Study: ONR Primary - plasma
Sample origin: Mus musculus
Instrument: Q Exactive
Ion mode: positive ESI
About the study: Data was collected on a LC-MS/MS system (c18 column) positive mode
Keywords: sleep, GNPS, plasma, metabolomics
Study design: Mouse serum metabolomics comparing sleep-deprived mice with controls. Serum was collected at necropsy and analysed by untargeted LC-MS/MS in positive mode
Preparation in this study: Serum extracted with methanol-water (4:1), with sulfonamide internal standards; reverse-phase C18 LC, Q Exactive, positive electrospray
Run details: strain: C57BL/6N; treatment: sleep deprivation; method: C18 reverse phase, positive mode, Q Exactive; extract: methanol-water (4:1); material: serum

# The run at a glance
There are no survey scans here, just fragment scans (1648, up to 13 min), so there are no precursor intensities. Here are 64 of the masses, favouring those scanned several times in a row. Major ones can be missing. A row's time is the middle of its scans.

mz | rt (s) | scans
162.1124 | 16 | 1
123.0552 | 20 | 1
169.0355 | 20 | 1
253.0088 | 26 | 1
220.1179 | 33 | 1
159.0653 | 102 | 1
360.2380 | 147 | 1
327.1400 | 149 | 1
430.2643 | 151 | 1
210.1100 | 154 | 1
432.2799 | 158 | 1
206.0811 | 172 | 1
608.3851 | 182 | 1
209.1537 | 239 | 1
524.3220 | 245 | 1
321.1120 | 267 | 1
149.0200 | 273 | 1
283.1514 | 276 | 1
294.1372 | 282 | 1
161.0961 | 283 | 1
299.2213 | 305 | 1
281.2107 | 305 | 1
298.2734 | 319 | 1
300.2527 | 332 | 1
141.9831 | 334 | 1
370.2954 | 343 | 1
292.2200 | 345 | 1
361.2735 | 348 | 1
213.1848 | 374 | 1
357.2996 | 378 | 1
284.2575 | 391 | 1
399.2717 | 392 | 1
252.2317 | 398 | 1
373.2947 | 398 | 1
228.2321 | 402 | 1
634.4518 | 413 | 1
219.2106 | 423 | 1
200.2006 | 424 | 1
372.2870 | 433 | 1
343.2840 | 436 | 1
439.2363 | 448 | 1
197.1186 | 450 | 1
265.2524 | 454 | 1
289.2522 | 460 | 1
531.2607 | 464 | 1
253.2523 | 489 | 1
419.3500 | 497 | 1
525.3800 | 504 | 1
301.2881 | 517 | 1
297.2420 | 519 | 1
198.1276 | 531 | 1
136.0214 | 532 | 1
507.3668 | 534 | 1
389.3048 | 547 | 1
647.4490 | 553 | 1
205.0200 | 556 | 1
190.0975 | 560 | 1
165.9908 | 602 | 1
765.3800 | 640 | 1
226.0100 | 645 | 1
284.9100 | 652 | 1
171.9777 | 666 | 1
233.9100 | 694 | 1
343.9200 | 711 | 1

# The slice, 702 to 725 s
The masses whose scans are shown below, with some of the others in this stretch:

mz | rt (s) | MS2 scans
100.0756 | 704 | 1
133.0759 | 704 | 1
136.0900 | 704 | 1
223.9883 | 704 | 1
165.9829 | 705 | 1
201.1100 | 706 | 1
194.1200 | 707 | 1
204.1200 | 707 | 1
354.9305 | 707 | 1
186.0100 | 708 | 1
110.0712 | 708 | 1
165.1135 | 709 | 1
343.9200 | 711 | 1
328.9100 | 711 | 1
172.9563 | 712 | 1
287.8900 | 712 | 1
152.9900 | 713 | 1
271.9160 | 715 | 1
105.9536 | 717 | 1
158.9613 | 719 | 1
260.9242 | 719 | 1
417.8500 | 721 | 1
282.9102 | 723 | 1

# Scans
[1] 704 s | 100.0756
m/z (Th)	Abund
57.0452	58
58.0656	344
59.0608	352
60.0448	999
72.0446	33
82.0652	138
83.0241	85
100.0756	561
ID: C5H10NO+; most likely C5H9NO as [M+H]+. No structure assigned.
Chance of each structure for C5H9NO [M+H]+: N-[(Z)-prop-1-enyl]acetamide, CC=CNC(C)=O 0.07 | N-prop-1-en-2-ylacetamide, C=C(C)NC(C)=O 0.05 | other 0.88
Assigned peaks: 100.0756: C5H10NO+ precursor | 82.0652: C5H8N+ (H2O lost) | 60.0448: C2H6NO+ (C3H4 lost) | 58.0656: C3H8N+ (C2H2O lost)

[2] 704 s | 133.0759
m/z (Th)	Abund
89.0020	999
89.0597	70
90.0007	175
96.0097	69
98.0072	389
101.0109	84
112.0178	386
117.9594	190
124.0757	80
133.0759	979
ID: Ion formula C8H9N2+; adduct and structure open. Possibly formed in the source. Much of the strong signal is not assigned to this ion.

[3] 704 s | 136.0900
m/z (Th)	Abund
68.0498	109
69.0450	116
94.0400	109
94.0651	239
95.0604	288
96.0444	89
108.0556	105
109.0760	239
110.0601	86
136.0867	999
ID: Not annotated.

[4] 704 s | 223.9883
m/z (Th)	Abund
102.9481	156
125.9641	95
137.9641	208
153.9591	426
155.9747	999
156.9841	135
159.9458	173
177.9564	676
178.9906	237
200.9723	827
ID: Reads as inorganic or metal-containing ion.

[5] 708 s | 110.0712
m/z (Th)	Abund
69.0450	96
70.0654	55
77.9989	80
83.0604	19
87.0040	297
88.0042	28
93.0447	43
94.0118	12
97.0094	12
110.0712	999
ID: Best ion formula, uncertain: C5H8N3+.

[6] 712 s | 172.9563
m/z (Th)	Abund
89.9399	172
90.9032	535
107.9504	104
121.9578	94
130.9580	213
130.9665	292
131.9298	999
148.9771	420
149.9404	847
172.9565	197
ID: Reads as inorganic or metal-containing ion.

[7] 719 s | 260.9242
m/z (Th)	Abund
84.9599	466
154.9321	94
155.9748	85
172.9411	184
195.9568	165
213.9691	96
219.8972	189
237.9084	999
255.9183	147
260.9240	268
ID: Reads as inorganic or metal-containing ion.

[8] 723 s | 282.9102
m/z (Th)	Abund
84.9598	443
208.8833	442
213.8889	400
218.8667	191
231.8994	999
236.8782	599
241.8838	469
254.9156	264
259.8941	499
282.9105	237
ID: Reads as inorganic or metal-containing ion.

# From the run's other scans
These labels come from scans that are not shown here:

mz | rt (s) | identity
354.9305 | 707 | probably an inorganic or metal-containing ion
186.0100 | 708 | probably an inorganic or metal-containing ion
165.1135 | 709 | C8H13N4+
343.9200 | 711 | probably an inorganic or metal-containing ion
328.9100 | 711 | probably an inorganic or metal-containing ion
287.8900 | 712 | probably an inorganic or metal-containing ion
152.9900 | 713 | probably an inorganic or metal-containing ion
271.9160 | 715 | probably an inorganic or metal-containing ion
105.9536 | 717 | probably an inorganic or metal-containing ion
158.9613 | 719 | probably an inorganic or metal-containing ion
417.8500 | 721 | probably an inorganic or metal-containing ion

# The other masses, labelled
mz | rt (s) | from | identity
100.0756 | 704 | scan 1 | probably C5H9NO [M+H]+
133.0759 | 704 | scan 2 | probably C8H9N2+ (the spectrum may be mixed)
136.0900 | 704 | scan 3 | no label
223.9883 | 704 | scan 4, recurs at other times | probably an inorganic or metal-containing ion (perhaps background, or a peak's tail)
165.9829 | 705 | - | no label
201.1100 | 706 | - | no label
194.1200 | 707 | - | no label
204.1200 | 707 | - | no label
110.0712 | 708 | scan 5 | tentatively C5H8N3+
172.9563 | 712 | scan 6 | probably an inorganic or metal-containing ion
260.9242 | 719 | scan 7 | probably an inorganic or metal-containing ion
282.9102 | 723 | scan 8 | probably an inorganic or metal-containing ion